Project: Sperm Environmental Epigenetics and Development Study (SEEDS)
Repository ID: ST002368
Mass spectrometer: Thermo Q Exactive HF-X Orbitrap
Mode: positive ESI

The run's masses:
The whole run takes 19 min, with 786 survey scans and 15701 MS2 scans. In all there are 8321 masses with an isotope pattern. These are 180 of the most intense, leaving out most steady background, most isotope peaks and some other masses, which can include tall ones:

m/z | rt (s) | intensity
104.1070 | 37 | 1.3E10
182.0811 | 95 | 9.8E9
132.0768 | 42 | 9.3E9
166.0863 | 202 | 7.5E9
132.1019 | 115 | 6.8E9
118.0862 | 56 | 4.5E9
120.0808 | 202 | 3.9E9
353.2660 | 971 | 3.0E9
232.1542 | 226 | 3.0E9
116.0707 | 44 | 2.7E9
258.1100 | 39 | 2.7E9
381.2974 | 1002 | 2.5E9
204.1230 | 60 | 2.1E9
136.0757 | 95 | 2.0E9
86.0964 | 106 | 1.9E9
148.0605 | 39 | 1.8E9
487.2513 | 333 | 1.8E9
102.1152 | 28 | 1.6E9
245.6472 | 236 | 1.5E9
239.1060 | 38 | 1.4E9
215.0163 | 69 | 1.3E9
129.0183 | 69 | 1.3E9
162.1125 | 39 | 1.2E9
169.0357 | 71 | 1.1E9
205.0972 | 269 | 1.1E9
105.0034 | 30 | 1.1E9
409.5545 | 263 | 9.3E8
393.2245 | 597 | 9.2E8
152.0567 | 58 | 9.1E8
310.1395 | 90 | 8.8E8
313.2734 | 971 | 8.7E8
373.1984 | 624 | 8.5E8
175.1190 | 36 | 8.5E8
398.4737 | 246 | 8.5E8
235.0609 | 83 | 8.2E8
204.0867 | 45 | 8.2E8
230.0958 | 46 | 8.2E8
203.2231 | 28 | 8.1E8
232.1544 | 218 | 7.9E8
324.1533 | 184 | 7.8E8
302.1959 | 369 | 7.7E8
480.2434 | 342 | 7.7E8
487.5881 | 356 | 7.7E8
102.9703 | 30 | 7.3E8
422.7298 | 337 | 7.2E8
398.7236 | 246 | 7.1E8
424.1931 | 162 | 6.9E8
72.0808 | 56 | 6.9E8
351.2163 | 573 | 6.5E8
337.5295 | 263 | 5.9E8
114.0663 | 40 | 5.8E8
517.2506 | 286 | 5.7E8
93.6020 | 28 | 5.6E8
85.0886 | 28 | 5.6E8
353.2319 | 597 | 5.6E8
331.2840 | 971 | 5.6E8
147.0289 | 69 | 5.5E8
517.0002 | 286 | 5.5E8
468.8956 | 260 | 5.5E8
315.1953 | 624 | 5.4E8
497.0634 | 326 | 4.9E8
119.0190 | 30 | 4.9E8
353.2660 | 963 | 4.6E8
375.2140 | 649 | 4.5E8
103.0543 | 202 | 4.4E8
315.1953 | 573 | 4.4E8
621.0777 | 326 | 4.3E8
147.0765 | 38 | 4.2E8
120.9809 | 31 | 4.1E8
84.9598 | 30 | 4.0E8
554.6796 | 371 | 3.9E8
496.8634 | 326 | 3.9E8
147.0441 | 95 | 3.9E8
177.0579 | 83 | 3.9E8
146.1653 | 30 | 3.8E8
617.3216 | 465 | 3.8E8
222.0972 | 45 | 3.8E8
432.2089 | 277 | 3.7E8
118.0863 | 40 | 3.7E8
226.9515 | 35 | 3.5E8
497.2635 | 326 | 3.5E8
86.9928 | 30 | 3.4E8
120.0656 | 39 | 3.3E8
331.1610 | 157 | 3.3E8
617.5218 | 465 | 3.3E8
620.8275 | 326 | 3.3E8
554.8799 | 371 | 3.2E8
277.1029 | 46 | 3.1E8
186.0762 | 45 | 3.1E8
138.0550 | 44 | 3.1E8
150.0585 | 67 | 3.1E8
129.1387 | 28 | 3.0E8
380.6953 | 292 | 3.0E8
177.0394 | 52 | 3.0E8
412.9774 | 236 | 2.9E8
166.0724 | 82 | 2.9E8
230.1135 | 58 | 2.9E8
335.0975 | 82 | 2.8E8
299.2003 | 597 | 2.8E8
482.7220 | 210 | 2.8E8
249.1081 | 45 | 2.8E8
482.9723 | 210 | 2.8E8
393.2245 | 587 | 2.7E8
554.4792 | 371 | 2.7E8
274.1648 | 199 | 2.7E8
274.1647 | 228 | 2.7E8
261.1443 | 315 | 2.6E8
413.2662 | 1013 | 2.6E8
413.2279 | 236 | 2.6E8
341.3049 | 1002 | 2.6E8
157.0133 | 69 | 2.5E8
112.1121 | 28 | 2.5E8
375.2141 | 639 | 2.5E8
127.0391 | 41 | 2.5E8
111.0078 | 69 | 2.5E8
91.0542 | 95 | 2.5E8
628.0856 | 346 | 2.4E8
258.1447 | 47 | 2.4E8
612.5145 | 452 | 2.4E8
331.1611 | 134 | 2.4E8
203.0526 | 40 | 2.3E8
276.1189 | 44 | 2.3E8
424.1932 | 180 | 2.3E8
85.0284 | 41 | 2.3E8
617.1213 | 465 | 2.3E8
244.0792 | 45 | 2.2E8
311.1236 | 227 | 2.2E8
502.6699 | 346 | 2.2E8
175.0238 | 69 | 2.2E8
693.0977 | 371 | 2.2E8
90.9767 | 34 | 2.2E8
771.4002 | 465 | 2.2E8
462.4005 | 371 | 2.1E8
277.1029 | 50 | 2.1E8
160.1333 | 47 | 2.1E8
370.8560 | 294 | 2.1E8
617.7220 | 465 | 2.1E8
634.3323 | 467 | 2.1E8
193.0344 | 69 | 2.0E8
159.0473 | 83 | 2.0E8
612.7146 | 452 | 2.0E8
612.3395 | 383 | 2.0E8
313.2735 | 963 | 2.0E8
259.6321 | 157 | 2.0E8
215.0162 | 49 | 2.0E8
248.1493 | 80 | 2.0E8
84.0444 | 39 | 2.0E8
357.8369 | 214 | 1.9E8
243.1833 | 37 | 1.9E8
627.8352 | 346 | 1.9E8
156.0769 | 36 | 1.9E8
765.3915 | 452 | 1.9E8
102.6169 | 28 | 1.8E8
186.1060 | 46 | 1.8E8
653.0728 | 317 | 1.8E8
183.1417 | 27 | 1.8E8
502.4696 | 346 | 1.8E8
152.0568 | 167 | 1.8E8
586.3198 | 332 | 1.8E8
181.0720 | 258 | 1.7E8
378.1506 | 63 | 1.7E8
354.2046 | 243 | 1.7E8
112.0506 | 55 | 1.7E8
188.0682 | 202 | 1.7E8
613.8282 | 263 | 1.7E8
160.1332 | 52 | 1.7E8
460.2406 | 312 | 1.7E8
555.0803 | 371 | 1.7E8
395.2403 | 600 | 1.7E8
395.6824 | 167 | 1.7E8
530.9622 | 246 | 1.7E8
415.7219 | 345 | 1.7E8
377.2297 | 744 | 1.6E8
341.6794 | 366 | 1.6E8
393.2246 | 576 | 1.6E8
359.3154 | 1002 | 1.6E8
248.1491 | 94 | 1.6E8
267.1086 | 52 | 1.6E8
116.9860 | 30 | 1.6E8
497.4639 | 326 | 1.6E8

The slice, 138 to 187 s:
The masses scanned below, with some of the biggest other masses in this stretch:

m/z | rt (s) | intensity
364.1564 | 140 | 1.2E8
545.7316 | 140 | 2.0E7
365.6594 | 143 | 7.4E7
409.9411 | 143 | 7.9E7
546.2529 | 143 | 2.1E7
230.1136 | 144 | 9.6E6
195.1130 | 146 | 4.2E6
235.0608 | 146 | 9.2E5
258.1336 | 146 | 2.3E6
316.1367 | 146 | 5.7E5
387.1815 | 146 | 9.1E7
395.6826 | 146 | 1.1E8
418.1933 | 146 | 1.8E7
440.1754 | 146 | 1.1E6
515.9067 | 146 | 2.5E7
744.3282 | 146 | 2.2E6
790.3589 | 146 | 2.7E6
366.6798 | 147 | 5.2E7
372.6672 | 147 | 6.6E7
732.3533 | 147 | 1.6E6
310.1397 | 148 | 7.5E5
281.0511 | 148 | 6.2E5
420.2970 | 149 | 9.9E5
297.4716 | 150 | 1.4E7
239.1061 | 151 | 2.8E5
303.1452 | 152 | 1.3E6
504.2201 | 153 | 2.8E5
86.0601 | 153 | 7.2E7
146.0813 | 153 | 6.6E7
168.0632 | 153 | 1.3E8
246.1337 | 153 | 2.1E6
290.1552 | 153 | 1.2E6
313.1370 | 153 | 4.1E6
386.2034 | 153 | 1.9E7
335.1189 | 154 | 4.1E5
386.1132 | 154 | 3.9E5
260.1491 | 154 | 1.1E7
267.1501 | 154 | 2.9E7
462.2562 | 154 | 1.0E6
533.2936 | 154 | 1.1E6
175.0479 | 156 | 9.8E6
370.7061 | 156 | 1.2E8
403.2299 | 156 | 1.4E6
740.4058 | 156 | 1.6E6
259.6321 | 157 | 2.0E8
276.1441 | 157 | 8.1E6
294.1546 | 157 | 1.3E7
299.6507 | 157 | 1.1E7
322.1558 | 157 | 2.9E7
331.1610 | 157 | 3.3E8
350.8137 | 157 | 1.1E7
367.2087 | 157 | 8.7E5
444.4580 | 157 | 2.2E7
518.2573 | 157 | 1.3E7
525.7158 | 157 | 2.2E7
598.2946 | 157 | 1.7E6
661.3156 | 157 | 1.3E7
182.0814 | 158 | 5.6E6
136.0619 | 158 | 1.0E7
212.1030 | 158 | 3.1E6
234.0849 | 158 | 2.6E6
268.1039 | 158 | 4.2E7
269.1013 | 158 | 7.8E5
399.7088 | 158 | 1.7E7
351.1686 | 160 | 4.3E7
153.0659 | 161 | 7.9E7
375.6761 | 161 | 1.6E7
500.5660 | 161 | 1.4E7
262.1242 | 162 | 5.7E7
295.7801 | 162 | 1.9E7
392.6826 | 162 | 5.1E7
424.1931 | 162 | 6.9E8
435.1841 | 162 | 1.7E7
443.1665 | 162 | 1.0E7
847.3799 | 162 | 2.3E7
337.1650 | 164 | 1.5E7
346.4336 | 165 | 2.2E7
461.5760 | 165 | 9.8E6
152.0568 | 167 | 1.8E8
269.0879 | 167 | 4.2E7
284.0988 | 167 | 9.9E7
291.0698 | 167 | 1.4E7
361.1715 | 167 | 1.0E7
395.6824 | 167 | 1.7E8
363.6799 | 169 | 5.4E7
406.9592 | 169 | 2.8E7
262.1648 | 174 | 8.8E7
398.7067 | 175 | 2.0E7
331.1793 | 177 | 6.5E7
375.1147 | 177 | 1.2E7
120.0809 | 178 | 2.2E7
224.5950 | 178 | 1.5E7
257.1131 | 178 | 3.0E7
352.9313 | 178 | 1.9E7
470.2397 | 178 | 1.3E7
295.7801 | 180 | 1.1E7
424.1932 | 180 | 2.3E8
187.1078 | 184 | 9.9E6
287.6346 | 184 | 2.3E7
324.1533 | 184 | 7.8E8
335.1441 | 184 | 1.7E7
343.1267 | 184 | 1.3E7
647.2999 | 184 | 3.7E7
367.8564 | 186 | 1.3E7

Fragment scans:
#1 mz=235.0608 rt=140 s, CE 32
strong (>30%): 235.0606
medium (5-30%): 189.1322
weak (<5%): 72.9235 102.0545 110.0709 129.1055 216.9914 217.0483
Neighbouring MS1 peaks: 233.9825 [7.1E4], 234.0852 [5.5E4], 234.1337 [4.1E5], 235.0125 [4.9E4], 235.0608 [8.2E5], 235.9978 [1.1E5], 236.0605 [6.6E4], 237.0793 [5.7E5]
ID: By mass alone: 110.0709 C5H8N3+. Commonly read as 110.0709 (histidine immonium), though other structures fit. No formula scored well. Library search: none.

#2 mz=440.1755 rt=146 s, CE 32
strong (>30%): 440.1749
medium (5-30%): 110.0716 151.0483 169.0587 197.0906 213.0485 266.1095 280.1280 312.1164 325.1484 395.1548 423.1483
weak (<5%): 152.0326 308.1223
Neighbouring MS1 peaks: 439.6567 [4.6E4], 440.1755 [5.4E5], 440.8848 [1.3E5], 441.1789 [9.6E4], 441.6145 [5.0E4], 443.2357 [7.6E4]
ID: Likely formula C16H27N5O8 ([M+Na]+, ion C16H27N5NaO8+). (p = 0.98).
Peak assignments: 110.0716 = C5H8N3+; 151.0483 = C5H8N2NaO2+; 152.0326 = C5H7NNaO3+; 169.0587 = C5H10N2NaO3+; 197.0906 = C7H14N2NaO3+; 213.0485 = C6H10N2NaO5+; 266.1095 = C7H16N5O6+ (C9H11NaO2 lost); 308.1223 = C12H19N3NaO5+ (C4H8N2O3 lost); 325.1484 = C12H22N4NaO5+ (C4H5NO3 lost); 395.1548 = C15H24N4NaO7+ (CH3NO lost); 423.1483 = C16H24N4NaO8+ (NH3 lost); 440.1749 = precursor

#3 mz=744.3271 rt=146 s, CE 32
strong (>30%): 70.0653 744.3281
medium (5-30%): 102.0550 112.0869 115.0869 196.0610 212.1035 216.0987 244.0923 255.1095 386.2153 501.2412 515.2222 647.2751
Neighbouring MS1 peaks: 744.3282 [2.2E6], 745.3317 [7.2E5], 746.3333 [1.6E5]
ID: Likely formula C28H45N11O13 ([M+H]+, ion C28H46N11O13+). (p = 0.99). Likely class: Polypeptides.
Candidates for C28H45N11O13 [M+H]+, with the chance of each: N=C(N)NCCCC(NC(=O)C(CC(=O)O)NC(=O)C(CCC(=O)O)NC(=O)C(N)CC(N)=O)C(=O)NC(CC(N)=O)C(=O)N1CCCC1C(=O)O (in silico) (0.13); other (0.87)
Peak assignments: 70.0653 = C4H8N+; 102.0550 = C4H8NO2+; 112.0869 = C5H10N3+; 115.0869 = C5H11N2O+; 212.1035 = C9H14N3O3+; 244.0923 = C9H14N3O5+; 386.2153 = C15H28N7O5+; 647.2751 = C23H39N10O12+ (C5H7NO lost); 744.3281 = precursor

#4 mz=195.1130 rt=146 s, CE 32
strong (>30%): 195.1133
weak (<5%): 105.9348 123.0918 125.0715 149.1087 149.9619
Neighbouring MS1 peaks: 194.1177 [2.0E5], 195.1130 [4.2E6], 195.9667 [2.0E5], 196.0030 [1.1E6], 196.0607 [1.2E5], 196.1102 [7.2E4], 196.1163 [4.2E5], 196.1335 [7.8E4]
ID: Composition C10H15N2O2+; not identified further. (p = 0.98).
Candidates for C10H14N2O2 [M+H]+, with the chance of each: Cc1cc(NC(=O)C(C)O)cc(C)n1 (in silico) (0.07); Cc1cc(C)nc(NC(=O)C(C)O)c1 (in silico) (0.03); other (0.90)
Peak assignments: 123.0918 = C7H11N2+ (C3H4O2 lost); 125.0715 = C6H9N2O+ (C4H6O lost); 195.1133 = precursor

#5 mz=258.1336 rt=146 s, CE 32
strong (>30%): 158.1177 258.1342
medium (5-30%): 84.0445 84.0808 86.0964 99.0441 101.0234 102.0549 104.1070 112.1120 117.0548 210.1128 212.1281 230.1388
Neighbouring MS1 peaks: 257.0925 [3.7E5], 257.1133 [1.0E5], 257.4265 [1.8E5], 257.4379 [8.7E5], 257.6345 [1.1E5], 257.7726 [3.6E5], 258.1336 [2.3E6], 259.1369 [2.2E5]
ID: Composition C12H20NO5+; not identified further. (p = 0.96).
Peak assignments: 84.0445 = C4H6NO+ (C8H14O4 lost); 84.0808 = C5H10N+ (C7H10O5 lost); 86.0964 = C5H12N+ (C7H8O5 lost); 99.0441 = C5H7O2+ (C7H13NO3 lost); 101.0234 = C4H5O3+ (C8H15NO2 lost); 102.0549 = C4H8NO2+ (C8H12O3 lost); 104.1070 = C5H14NO+ (C7H6O4 lost); 112.1120 = C7H14N+ (C5H6O5 lost); 117.0548 = C5H9O3+ (C7H11NO2 lost); 158.1177 = C8H16NO2+ (C4H4O3 lost); 210.1128 = C11H16NO3+ (CH4O2 lost); 212.1281 = C11H18NO3+ (CH2O2 lost); 230.1388 = C11H20NO4+ (CO lost); 258.1342 = precursor

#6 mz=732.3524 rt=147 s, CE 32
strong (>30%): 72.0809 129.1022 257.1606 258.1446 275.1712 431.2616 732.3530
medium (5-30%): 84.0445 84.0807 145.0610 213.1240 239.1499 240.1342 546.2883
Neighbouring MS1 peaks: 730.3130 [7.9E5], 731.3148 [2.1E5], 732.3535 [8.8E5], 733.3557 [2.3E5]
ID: Likely formula C29H49N9O13 ([M+H]+, ion C29H50N9O13+). (p = 0.96).
Peak assignments: 72.0809 = C4H10N+; 84.0445 = C4H6NO+; 84.0807 = C5H10N+; 129.1022 = C6H13N2O+; 145.0610 = C5H9N2O3+; 213.1240 = C10H17N2O3+; 240.1342 = C11H18N3O3+; 257.1606 = C11H21N4O3+; 258.1446 = C11H20N3O4+; 275.1712 = C11H23N4O4+; 732.3530 = precursor

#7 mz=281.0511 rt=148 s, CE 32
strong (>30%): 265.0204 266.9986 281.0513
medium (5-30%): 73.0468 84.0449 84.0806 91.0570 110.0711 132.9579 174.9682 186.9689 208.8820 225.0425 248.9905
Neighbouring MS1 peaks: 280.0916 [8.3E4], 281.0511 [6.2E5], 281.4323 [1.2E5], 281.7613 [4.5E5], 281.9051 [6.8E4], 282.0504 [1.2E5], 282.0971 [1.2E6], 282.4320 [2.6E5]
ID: Reads as siloxane background ion. (p = 0.95) The spectrum may be mixed.

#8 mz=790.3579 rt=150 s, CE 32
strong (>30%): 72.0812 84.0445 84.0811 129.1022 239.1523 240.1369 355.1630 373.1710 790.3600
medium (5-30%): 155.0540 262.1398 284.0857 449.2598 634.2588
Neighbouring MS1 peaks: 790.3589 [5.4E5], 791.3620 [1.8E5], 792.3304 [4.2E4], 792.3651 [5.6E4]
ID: Likely formula C31H51N9O15 ([M+H]+, ion C31H52N9O15+). A better scan would help confirm this. (p = 0.88).
Peak assignments: 72.0812 = C4H10N+; 84.0445 = C4H6NO+; 84.0811 = C5H10N+; 129.1022 = C6H13N2O+; 239.1523 = C13H21NO3+•; 240.1369 = C14H16N4+•; 262.1398 = C10H20N3O5+; 355.1630 = C16H19N8O2+; 790.3600 = precursor

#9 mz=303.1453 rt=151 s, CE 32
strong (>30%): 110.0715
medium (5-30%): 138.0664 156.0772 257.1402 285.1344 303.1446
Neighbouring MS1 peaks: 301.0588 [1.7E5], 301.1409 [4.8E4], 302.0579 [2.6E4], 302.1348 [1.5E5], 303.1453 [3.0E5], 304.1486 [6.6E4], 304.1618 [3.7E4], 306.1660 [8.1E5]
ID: Likely formula C15H18N4O3 ([M+H]+, ion C15H19N4O3+). (p = 1.00). Likely class: Carboxylic acids and derivatives.
Candidates for C15H18N4O3 [M+H]+, with the chance of each: Histidinyl-Phenylalanine, NC(Cc1cnc[nH]1)C(=O)NC(Cc1ccccc1)C(=O)O (0.19); Phe-his, NC(Cc1ccccc1)C(=O)NC(Cc1cnc[nH]1)C(=O)O (0.04); other (0.77)
Peak assignments: 110.0715 = C5H8N3+ (C10H11NO3 lost); 138.0664 = C6H8N3O+ (C9H11NO2 lost); 156.0772 = C6H10N3O2+ (C9H9NO lost); 257.1402 = C14H17N4O+ (CH2O2 lost); 285.1344 = C15H17N4O2+ (H2O lost); 303.1446 = precursor

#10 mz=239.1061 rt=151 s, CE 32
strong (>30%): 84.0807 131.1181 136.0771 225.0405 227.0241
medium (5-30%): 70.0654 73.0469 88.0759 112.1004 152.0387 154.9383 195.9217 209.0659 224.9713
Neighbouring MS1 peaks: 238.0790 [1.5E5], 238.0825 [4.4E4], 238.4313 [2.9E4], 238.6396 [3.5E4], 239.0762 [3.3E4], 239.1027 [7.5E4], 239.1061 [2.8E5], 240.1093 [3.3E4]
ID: By mass alone: 131.1181 C6H15N2O+, 88.0759 C4H10NO+, 84.0807 C5H10N+, 70.0654 C4H8N+. Commonly read as 84.0807 (lysine or pipecolate immonium), though other structures fit. No formula scored well. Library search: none.

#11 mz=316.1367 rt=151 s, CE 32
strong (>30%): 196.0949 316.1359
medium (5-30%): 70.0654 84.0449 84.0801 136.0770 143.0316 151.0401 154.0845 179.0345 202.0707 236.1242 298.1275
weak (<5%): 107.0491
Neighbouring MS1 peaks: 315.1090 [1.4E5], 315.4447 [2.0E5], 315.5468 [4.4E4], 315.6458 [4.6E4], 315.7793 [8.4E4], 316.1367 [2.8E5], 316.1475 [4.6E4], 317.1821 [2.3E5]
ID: Ion formula probably C12H23NNaO7+. A better scan would help confirm this. (p = 0.81) The spectrum may be mixed.
Peak assignments: 70.0654 = C4H8N+; 84.0449 = C4H6NO+; 84.0801 = C5H10N+; 107.0491 = C7H7O+; 143.0316 = C4H8NaO4+ (C8H15NO3 lost); 151.0401 = C8H7O3+; 154.0845 = C6H13NNaO2+ (C6H10O5 lost); 179.0345 = C9H7O4+; 196.0949 = C8H15NNaO3+ (C4H8O4 lost); 202.0707 = C8H12NO5+; 316.1359 = precursor

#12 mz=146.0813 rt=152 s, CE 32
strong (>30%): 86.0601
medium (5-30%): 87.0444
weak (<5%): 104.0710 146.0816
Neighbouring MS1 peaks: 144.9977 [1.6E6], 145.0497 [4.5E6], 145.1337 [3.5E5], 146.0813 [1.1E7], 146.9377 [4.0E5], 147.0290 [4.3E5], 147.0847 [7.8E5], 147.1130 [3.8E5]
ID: [M+H]+ of C6H11NO3, probably 4-acetamidobutanoate, CC(=O)NCCCC(=O)O. (p = 0.76).
Candidates for C6H11NO3 [M+H]+, with the chance of each: 4-acetamidobutanoate, CC(=O)NCCCC(=O)O (0.76); other (0.24)
Peak assignments: 86.0601 = C4H8NO+ (piece *CCNC(C)=O); 87.0444 = C4H7O2+ (piece *CCCC(=O)O); 146.0816 = precursor

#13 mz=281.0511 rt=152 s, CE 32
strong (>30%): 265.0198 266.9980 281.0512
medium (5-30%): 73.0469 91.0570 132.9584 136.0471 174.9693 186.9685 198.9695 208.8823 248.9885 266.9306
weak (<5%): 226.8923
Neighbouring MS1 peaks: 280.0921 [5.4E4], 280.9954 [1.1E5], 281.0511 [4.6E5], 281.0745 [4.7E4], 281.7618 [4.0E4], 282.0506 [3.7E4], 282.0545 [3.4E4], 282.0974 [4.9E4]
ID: Reads as siloxane background ion. (p = 0.95)

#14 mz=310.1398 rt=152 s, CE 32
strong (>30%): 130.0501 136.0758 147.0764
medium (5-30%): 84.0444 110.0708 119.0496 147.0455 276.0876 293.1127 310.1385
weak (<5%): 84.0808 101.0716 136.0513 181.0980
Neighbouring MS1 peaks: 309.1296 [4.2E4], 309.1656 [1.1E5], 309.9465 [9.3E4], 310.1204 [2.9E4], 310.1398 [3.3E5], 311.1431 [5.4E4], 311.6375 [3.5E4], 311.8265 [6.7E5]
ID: [M+H]+ of C14H19N3O5; probably tyrosylglutamine, NC(=O)CCC(NC(=O)C(N)Cc1ccc(O)cc1)C(=O)O or a near isomer. (p = 0.77). Likely class: Carboxylic acids and derivatives.
Peak assignments: 84.0444 = C4H6NO+; 84.0808 = C5H10N+; 110.0708 = C5H8N3+; 119.0496 = C8H7O+ (C6H13N3O4 lost); 130.0501 = C5H8NO3+ (C9H12N2O2 lost); 136.0758 = C8H10NO+ (C6H10N2O4 lost); 147.0764 = C5H11N2O3+ (C9H9NO2 lost); 181.0980 = C9H13N2O2+ (C5H7NO3 lost); 293.1127 = C14H17N2O5+ (NH3 lost); 310.1385 = precursor

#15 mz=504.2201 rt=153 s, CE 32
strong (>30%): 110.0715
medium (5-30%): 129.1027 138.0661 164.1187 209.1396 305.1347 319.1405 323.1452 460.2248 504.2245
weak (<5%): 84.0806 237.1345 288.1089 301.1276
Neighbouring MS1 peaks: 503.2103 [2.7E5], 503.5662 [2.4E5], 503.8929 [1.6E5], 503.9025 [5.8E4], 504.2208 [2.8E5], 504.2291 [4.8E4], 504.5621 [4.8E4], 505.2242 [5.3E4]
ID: Likely formula C22H29N7O7 ([M+H]+, ion C22H30N7O7+). (p = 0.98). Likely class: Polypeptides.
Candidates for C22H29N7O7 [M+H]+, with the chance of each: NCC(=O)NC(CCC(N)=O)C(=O)NC(Cc1cnc[nH]1)C(=O)NC(Cc1ccc(O)cc1)C(=O)O (in silico) (0.19); other (0.81)
Peak assignments: 84.0806 = C5H10N+; 110.0715 = C5H8N3+; 129.1027 = C6H13N2O+; 138.0661 = C6H8N3O+; 164.1187 = C9H14N3+; 209.1396 = C10H17N4O+; 237.1345 = C11H17N4O2+; 301.1276 = C14H21O7+; 319.1405 = C15H19N4O4+ (C7H11N3O3 lost); 504.2245 = precursor

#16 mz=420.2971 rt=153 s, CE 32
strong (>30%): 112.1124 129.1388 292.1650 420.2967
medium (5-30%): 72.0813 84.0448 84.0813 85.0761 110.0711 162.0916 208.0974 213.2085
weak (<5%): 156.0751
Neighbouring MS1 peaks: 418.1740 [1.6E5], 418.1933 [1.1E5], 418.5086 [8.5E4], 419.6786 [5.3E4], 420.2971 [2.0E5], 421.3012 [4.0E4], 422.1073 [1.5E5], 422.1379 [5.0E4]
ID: Formula candidates: C22H38N5O3+, score 0.75. The first would be C22H37N5O3 as [M+H]+. If C22H38N5O3+: assigned product ions: 292.1650 C15H22N3O3+, 208.0974 C11H14NO3+, 162.0916 C10H12NO+, 129.1388 C7H17N2+, 112.1124 C7H14N+, 110.0711 C5H8N3+, 85.0761 C4H9N2+, 84.0813 C5H10N+, 84.0448 C4H6NO+, 72.0813 C4H10N+. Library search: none.

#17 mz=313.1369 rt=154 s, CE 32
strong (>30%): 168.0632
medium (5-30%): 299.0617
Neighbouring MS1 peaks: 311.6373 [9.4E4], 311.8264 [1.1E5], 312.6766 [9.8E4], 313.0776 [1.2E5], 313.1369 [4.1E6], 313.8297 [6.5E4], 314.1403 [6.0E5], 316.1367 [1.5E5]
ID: Elutes with scan 12, and the two masses fit one molecule, C6H11NO3, as [M+H]+ there and [2M+Na]+ here. So this ion is probably C12H22N2NaO6+.
Peak assignments: 168.0632 = C6H11NNaO3+ (C6H11NO3 lost)

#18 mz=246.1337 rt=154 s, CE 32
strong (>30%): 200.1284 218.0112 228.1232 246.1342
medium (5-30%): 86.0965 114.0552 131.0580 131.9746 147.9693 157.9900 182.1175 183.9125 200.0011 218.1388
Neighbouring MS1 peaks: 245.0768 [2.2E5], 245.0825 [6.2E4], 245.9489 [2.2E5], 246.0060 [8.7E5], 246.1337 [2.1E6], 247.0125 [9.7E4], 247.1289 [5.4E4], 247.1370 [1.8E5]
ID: Composition C11H20NO5+; not identified further. (p = 0.97).
Peak assignments: 86.0965 = C5H12N+ (C6H8O5 lost); 114.0552 = C5H8NO2+ (C6H12O3 lost); 182.1175 = C10H16NO2+ (CH2O2 + H2O lost); 200.1284 = C10H18NO3+ (CH2O2 lost); 218.1388 = C10H20NO4+ (CO lost); 228.1232 = C11H18NO4+ (H2O lost); 246.1342 = precursor

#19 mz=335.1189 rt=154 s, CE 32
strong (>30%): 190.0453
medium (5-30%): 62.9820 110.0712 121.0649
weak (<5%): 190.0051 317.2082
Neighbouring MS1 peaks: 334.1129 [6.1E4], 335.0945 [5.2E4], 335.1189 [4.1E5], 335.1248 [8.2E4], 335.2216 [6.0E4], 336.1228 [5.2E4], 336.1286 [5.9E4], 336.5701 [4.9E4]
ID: By mass alone: 121.0649 C8H9O+, 110.0712 C5H8N3+. No formula scored well. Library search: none.

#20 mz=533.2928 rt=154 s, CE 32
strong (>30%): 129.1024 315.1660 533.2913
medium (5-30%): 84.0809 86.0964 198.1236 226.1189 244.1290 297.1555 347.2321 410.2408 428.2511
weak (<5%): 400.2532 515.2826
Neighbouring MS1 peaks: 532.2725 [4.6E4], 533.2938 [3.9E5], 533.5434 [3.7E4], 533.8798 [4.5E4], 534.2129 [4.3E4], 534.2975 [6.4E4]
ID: Likely formula C22H40N6O9 ([M+H]+, ion C22H41N6O9+). (p = 1.00). Likely class: Carboxylic acids and derivatives.
Peak assignments: 84.0809 = C5H10N+; 86.0964 = C5H12N+; 129.1024 = C6H13N2O+; 198.1236 = C9H16N3O2+; 226.1189 = C10H16N3O3+; 244.1290 = C10H18N3O4+; 410.2408 = C19H32N5O5+ (C3H9NO4 lost); 428.2511 = C19H34N5O6+ (C3H7NO3 lost); 515.2826 = C22H39N6O8+ (H2O lost); 533.2913 = precursor

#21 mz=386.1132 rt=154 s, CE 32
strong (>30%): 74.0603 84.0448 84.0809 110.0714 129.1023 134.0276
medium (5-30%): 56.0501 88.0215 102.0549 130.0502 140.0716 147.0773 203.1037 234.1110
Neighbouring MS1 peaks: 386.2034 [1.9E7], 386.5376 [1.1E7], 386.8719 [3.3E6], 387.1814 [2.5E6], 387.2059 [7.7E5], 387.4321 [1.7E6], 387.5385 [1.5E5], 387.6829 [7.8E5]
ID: [M+H]+ of C14H19N5O6S; best candidate, uncertain: NC(CCSCC1OC(n2cnc3c(O)ncnc32)C(O)C1O)C(=O)O. (p = 0.67) Likely class: 5'-deoxyribonucleosides. The spectrum may be mixed.
Candidates for C14H19N5O6S [M+H]+, with the chance of each: NC(CCSCC1OC(n2cnc3c(O)ncnc32)C(O)C1O)C(=O)O (0.67); other (0.33)
Peak assignments: 56.0501 = C3H6N+; 74.0603 = C3H8NO+; 84.0448 = C4H6NO+; 84.0809 = C5H10N+; 88.0215 = C3H6NS+; 102.0549 = C4H8NO2+; 110.0714 = C5H8N3+; 129.1023 = C6H13N2O+; 130.0502 = C5H8NO3+; 134.0276 = C4H8NO2S+; 140.0716 = C7H10NO2+; 147.0773 = C5H11N2O3+; 203.1037 = C8H15N2O4+ (C6H5N3O2S lost); 234.1110 = C11H14N4O2+•

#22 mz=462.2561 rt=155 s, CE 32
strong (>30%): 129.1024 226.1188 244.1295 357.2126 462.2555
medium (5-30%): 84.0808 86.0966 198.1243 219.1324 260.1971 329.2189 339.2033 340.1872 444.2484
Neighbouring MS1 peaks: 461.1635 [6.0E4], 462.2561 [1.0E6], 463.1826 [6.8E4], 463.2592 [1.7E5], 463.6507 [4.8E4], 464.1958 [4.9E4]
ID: Likely formula C19H35N5O8 ([M+H]+, ion C19H36N5O8+). (p = 1.00). Likely class: Polypeptides.
Candidates for C19H35N5O8 [M+H]+, with the chance of each: CCC(C)C(NC(=O)C(CCCCN)NC(=O)C(N)CC(=O)O)C(=O)NC(CO)C(=O)O (in silico) (0.15); CC(C)CC(NC(=O)C(CCCCN)NC(=O)C(N)CC(=O)O)C(=O)NC(CO)C(=O)O (in silico) (0.03); other (0.82)
Peak assignments: 84.0808 = C5H10N+; 86.0966 = C5H12N+; 129.1024 = C6H13N2O+; 198.1243 = C9H16N3O2+; 226.1188 = C10H16N3O3+; 244.1295 = C10H18N3O4+; 260.1971 = C12H26N3O3+; 329.2189 = C15H29N4O4+ (C4H7NO4 lost); 339.2033 = C16H27N4O4+ (C3H9NO4 lost); 340.1872 = C16H26N3O5+ (C3H10N2O3 lost); 357.2126 = C16H29N4O5+ (C3H7NO3 lost); 462.2555 = precursor

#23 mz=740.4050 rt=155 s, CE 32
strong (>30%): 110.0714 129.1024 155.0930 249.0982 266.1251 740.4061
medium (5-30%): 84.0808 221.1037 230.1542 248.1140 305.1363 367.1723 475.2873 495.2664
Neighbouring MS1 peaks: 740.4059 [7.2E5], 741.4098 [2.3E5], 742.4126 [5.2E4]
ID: Likely formula C31H53N11O10 ([M+H]+, ion C31H54N11O10+). (p = 0.93). Likely class: Polypeptides.
Peak assignments: 84.0808 = C5H10N+; 110.0714 = C5H8N3+; 129.1024 = C6H13N2O+; 155.0930 = C6H11N4O+; 221.1037 = C10H13N4O2+; 230.1542 = C15H20NO+; 249.0982 = C11H13N4O3+; 266.1251 = C11H16N5O3+; 305.1363 = C13H17N6O3+; 475.2873 = C20H39N6O7+; 740.4061 = precursor

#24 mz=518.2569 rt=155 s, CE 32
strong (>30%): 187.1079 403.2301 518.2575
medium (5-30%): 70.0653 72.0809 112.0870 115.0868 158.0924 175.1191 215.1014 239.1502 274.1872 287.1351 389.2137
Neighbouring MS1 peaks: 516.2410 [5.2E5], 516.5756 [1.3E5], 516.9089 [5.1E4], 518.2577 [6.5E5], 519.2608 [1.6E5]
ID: Likely formula C20H35N7O9 ([M+H]+, ion C20H36N7O9+). (p = 1.00). Likely class: Polypeptides.
Candidates for C20H35N7O9 [M+H]+, with the chance of each: CC(C)C(NC(=O)C(N)CC(=O)O)C(=O)NC(CCCNC(=N)N)C(=O)NC(CCC(=O)O)C(=O)O (in silico) (0.15); other (0.85)
Peak assignments: 70.0653 = C4H8N+; 72.0809 = C4H10N+; 112.0870 = C5H10N3+; 115.0868 = C5H11N2O+; 158.0924 = C6H12N3O2+; 175.1191 = C6H15N4O2+; 187.1079 = C8H15N2O3+; 215.1014 = C7H13N5O3+•; 239.1502 = C11H19N4O2+; 274.1872 = C11H24N5O3+; 287.1351 = C11H19N4O5+; 389.2137 = C15H29N6O6+ (C5H7NO3 lost); 403.2301 = C16H31N6O6+ (C4H5NO3 lost); 518.2575 = precursor

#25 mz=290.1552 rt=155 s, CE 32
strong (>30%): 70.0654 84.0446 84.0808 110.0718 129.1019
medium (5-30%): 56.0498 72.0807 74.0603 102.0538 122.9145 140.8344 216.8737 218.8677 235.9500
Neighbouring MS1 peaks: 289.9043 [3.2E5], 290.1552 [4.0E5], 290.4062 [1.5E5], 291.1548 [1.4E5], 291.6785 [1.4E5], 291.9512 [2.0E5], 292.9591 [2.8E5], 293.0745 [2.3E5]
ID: By mass alone: 84.0808 C5H10N+, 84.0446 C4H6NO+, 74.0603 C3H8NO+, 72.0807 C4H10N+, 70.0654 C4H8N+, 56.0498 C3H6N+. Commonly read as 84.0808 (lysine or pipecolate immonium), 84.0446 (glutamate or glutamine fragment), 70.0654 (proline immonium), though other structures fit. No formula scored well. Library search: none. The spectrum may be mixed.

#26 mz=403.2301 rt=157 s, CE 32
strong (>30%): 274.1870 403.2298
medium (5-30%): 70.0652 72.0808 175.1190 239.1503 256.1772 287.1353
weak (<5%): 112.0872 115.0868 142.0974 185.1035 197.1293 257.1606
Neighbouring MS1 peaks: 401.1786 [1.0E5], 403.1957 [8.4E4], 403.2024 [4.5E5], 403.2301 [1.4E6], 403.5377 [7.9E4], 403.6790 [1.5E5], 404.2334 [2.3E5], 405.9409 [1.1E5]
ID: Appears at about the same time as scan 24, whose fragments include this mass, so it may be a piece formed before the scan. Without that clue: Composition C16H31N6O6+; not identified further. (p = 1.00). Likely class: Polypeptides. May be an in-source fragment.
Peak assignments: 70.0652 = C4H8N+; 72.0808 = C4H10N+; 112.0872 = C5H10N3+; 115.0868 = C5H11N2O+; 142.0974 = C6H12N3O+; 175.1190 = C6H15N4O2+; 185.1035 = C7H13N4O2+; 197.1293 = C10H17N2O2+; 239.1503 = C11H19N4O2+ (C5H12N2O4 lost); 256.1772 = C11H22N5O2+ (C5H9NO4 lost); 257.1606 = C11H21N4O3+ (C5H10N2O3 lost); 274.1870 = C11H24N5O3+ (C5H7NO3 lost); 287.1353 = C11H19N4O5+ (C5H12N2O lost); 403.2298 = precursor

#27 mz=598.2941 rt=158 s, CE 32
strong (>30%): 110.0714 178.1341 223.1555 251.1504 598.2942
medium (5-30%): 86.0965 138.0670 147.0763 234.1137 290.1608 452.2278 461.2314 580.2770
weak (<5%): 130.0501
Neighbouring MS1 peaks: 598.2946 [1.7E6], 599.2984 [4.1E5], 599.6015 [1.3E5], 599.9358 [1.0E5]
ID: Likely formula C24H39N9O9 ([M+H]+, ion C24H40N9O9+). (p = 1.00). Likely class: Polypeptides.
Peak assignments: 86.0965 = C5H12N+; 110.0714 = C5H8N3+; 130.0501 = C5H8NO3+; 138.0670 = C6H8N3O+; 147.0763 = C5H11N2O3+; 178.1341 = C10H16N3+; 223.1555 = C11H19N4O+; 251.1504 = C12H19N4O2+; 598.2942 = precursor

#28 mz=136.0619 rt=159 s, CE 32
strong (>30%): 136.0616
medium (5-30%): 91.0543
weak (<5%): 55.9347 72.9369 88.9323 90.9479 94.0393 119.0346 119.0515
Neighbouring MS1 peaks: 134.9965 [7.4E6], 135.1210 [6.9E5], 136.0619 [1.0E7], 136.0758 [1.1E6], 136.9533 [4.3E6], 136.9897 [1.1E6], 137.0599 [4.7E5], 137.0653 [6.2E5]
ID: Composition C5H6N5+; not identified further. May be an in-source fragment.

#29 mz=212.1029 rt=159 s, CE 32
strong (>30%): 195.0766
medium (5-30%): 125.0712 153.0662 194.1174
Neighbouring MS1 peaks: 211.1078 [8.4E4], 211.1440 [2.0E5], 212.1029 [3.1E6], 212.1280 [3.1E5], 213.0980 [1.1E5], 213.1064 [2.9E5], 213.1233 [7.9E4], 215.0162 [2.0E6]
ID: Likely formula C9H13N3O3 ([M+H]+, ion C9H14N3O3+). (p = 0.93). Likely class: Carboxylic acids and derivatives.
Candidates for C9H13N3O3 [M+H]+, with the chance of each: NC(=O)CC1NC(=O)C2CCCN2C1=O (in silico) (0.21); other (0.79)
Peak assignments: 125.0712 = C6H9N2O+ (C3H5NO2 lost); 153.0662 = C7H9N2O2+ (C2H5NO lost); 195.0766 = C9H11N2O3+ (NH3 lost)

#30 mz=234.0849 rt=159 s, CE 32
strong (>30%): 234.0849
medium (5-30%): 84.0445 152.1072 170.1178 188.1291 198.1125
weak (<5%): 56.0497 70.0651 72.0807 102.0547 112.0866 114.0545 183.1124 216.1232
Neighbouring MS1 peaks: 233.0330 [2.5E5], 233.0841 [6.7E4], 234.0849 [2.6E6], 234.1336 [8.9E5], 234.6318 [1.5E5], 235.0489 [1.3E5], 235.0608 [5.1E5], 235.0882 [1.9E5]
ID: Elutes with scan 29, and together they fit one molecule, C9H13N3O3, as [M+H]+ there and [M+Na]+ here. That would make the ion C9H13N3NaO3+.

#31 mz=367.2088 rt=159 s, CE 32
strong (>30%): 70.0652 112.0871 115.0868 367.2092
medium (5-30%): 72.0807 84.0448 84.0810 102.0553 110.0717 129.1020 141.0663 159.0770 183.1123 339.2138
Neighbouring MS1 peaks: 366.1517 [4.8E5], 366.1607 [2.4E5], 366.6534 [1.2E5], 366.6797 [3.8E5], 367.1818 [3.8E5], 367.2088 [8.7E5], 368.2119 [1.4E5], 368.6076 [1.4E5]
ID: Ion formula probably C16H27N6O4+. (p = 0.79) The spectrum may be mixed.
Peak assignments: 70.0652 = C4H8N+; 72.0807 = C4H10N+; 84.0448 = C4H6NO+; 84.0810 = C5H10N+; 102.0553 = C4H8NO2+; 110.0717 = C5H8N3+; 112.0871 = C5H10N3+; 115.0868 = C5H11N2O+; 129.1020 = C6H13N2O+; 141.0663 = C6H9N2O2+; 159.0770 = C6H11N2O3+; 183.1123 = C9H15N2O2+ (C7H12N4O2 lost); 339.2138 = C15H27N6O3+ (CO lost); 367.2092 = precursor

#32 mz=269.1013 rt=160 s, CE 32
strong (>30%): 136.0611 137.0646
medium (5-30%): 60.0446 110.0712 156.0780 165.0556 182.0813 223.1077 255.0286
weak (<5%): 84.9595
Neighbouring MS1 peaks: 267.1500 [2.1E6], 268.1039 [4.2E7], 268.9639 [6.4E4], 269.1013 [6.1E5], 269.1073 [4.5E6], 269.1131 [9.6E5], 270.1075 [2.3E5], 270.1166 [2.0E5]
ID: By mass alone: 110.0712 C5H8N3+, 60.0446 C2H6NO+. No formula scored well. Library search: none. The spectrum may be mixed.

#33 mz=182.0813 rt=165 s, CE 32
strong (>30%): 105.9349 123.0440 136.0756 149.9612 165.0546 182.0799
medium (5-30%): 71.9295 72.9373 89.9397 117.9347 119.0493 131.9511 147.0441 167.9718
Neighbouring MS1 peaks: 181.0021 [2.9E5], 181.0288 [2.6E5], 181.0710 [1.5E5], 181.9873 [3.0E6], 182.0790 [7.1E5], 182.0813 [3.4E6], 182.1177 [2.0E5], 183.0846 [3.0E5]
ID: C9H11NO3, seen as [M+H]+; assigned to Tyrosine, NC(Cc1ccc(O)cc1)C(=O)O. (p = 0.99). Likely class: Carboxylic acids and derivatives.
Candidates for C9H11NO3 [M+H]+, with the chance of each: Tyrosine, NC(Cc1ccc(O)cc1)C(=O)O (0.99); other (0.01)
Peak assignments: 119.0493 = C8H7O+ (CH5NO2 lost); 123.0440 = C7H7O2+ (C2H5NO lost); 136.0756 = C8H10NO+ tyrosine immonium; 147.0441 = C9H7O2+ (H2O + NH3 lost); 165.0546 = C9H9O3+ (NH3 lost); 182.0799 = precursor

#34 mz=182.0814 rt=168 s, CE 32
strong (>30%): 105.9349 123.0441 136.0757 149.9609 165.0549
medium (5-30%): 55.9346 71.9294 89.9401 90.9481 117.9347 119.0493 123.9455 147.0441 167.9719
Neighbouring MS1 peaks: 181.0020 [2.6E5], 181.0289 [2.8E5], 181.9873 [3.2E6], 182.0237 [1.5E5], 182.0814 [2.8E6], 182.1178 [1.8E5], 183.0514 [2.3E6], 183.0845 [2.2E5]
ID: C9H11NO3, seen as [M+H]+; assigned to Tyrosine, NC(Cc1ccc(O)cc1)C(=O)O. Much of the strong signal is not assigned to this ion. The spectrum may be mixed.

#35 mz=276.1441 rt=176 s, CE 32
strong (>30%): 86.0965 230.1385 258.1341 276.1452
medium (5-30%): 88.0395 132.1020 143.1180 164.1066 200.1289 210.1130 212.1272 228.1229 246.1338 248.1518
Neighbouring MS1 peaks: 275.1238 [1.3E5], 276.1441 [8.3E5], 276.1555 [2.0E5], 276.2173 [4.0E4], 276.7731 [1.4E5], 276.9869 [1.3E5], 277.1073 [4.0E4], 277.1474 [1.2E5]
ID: Composition C12H22NO6+; not identified further. (p = 1.00). Likely class: Carboxylic acids and derivatives.
Peak assignments: 86.0965 = C5H12N+ (C7H10O6 lost); 88.0395 = C3H6NO2+ (C9H16O4 lost); 132.1020 = C6H14NO2+ (C6H8O4 lost); 164.1066 = C10H14NO+; 200.1289 = C10H18NO3+ (C2H4O3 lost); 210.1130 = C11H16NO3+; 228.1229 = C11H18NO4+ (CH4O2 lost); 230.1385 = C11H20NO4+ (CH2O2 lost); 246.1338 = C11H20NO5+ (CH2O lost); 258.1341 = C12H20NO5+ (H2O lost); 276.1452 = precursor

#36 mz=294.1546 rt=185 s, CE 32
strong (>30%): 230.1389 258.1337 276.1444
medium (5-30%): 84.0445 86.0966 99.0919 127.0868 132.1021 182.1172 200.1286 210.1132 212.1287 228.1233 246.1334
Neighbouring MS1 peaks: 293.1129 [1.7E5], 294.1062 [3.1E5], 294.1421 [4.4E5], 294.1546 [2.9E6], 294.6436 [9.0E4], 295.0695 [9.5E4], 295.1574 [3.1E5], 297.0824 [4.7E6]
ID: Composition C12H24NO7+; not identified further. (p = 1.00). Likely class: Carboxylic acids and derivatives.
Peak assignments: 84.0445 = C4H6NO+; 86.0966 = C5H12N+; 132.1021 = C6H14NO2+ (C6H10O5 lost); 182.1172 = C10H16NO2+; 200.1286 = C10H18NO3+ (C2H6O4 lost); 210.1132 = C11H16NO3+; 212.1287 = C11H18NO3+; 228.1233 = C11H18NO4+; 230.1389 = C11H20NO4+ (CH2O2 + H2O lost); 246.1334 = C11H20NO5+ (CH4O2 lost); 258.1337 = C12H20NO5+ (2 H2O lost); 276.1444 = C12H22NO6+ (H2O lost)

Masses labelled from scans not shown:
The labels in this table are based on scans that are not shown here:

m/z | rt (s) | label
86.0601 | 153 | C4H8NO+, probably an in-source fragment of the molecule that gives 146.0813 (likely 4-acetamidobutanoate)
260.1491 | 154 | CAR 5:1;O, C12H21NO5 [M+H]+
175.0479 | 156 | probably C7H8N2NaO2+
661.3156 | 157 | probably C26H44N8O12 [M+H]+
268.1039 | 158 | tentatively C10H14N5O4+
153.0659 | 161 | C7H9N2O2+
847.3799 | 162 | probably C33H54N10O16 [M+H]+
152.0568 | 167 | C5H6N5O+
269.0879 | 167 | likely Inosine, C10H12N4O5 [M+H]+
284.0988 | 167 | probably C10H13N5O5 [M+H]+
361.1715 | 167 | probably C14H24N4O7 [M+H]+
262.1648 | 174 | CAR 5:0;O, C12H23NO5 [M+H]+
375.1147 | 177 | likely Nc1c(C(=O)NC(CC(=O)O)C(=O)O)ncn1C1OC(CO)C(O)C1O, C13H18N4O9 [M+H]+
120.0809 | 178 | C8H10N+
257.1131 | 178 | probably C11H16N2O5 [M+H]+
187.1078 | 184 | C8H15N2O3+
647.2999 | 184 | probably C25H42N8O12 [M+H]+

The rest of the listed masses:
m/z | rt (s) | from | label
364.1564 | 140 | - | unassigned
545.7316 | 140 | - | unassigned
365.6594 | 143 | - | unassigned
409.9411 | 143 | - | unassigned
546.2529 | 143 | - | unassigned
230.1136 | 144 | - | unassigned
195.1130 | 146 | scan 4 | C10H15N2O2+
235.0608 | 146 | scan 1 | unassigned
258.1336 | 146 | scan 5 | C12H20NO5+
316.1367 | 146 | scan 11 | tentatively C12H23NNaO7+ (the spectrum may be mixed)
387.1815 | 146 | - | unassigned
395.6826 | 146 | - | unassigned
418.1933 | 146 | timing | probably [M+H]+ of the molecule that gives 440.1754 (C16H27N5O8)
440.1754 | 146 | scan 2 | probably C16H27N5O8 [M+Na]+
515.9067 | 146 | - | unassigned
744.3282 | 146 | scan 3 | probably C28H45N11O13 [M+H]+
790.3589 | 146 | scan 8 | probably C31H51N9O15 [M+H]+
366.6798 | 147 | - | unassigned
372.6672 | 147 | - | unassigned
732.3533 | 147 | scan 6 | probably C29H49N9O13 [M+H]+
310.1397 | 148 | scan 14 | likely tyrosylglutamine or an isomer, C14H19N3O5 [M+H]+
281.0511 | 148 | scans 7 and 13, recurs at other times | probably a siloxane background ion (perhaps background, or a peak's tail)
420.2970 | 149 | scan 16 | unassigned
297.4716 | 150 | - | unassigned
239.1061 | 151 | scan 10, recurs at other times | unassigned (perhaps background, or a peak's tail)
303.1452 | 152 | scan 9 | probably C15H18N4O3 [M+H]+
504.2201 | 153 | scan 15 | probably C22H29N7O7 [M+H]+
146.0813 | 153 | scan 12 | likely 4-acetamidobutanoate, C6H11NO3 [M+H]+
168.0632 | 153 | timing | probably [M+Na]+ of the molecule that gives 146.0813 (likely 4-acetamidobutanoate)
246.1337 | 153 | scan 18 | C11H20NO5+
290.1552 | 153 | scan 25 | unassigned
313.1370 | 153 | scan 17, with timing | probably [2M+Na]+ of the molecule that gives 146.0813 (likely 4-acetamidobutanoate)
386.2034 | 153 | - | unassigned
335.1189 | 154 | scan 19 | unassigned
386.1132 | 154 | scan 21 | tentatively NC(CCSCC1OC(n2cnc3c(O)ncnc32)C(O)C1O)C(=O)O, C14H19N5O6S [M+H]+ (the spectrum may be mixed)
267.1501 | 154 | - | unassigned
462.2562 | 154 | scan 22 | probably C19H35N5O8 [M+H]+
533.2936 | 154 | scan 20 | probably C22H40N6O9 [M+H]+
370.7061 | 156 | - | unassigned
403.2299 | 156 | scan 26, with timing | C16H31N6O6+, probably an in-source fragment of the molecule that gives 518.2573 (C20H35N7O9)
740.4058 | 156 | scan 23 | probably C31H53N11O10 [M+H]+
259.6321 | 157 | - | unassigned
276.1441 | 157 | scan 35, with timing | C12H22NO6+, probably an in-source fragment of the molecule that gives 294.1546 (C12H24NO7+)
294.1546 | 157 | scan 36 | C12H24NO7+
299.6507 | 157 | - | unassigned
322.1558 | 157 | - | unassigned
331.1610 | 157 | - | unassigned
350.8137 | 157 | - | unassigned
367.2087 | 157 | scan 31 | tentatively C16H27N6O4+ (the spectrum may be mixed)
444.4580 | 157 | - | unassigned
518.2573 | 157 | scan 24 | probably C20H35N7O9 [M+H]+
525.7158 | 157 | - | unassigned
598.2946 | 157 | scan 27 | probably C24H39N9O9 [M+H]+
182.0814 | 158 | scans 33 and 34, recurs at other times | Tyrosine, C9H11NO3 [M+H]+ (perhaps background, or a peak's tail)
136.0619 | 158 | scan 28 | probably C5H6N5+
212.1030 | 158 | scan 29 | probably C9H13N3O3 [M+H]+
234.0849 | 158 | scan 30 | probably C9H13N3NaO3+
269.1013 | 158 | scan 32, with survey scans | probably an isotope peak of 268.1039
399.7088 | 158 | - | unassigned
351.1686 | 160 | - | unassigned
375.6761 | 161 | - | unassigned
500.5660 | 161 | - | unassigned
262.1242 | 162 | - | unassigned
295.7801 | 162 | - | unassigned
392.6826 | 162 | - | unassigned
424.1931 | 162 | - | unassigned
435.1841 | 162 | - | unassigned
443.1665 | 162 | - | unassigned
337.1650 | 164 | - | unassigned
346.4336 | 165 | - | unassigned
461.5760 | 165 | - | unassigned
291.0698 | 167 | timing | probably [M+Na]+ of the molecule that gives 269.0879 (likely Inosine)
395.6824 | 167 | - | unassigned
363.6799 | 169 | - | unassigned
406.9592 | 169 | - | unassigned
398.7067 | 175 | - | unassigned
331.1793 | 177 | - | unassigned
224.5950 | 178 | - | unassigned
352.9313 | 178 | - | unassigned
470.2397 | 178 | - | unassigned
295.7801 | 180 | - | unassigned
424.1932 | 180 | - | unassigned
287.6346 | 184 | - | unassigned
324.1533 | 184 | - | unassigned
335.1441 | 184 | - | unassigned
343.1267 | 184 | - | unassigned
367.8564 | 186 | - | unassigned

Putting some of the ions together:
- At 146 s, 2 masses probably come from one molecule, C16H27N5O8: 440.1754 [M+Na]+ and 418.1933 [M+H]+.
- At 153 s, 4 masses probably come from one molecule, likely 4-acetamidobutanoate (C6H11NO3): 146.0813 [M+H]+, 168.0632 [M+Na]+, 313.1370 [2M+Na]+ and 86.0601 fragment.
- At 157 s, 2 masses probably come from one molecule, C20H35N7O9: 518.2573 [M+H]+ and 403.2299 fragment.
- At 167 s, 2 masses probably come from one molecule, likely Inosine (C10H12N4O5): 269.0879 [M+H]+ and 291.0698 [M+Na]+.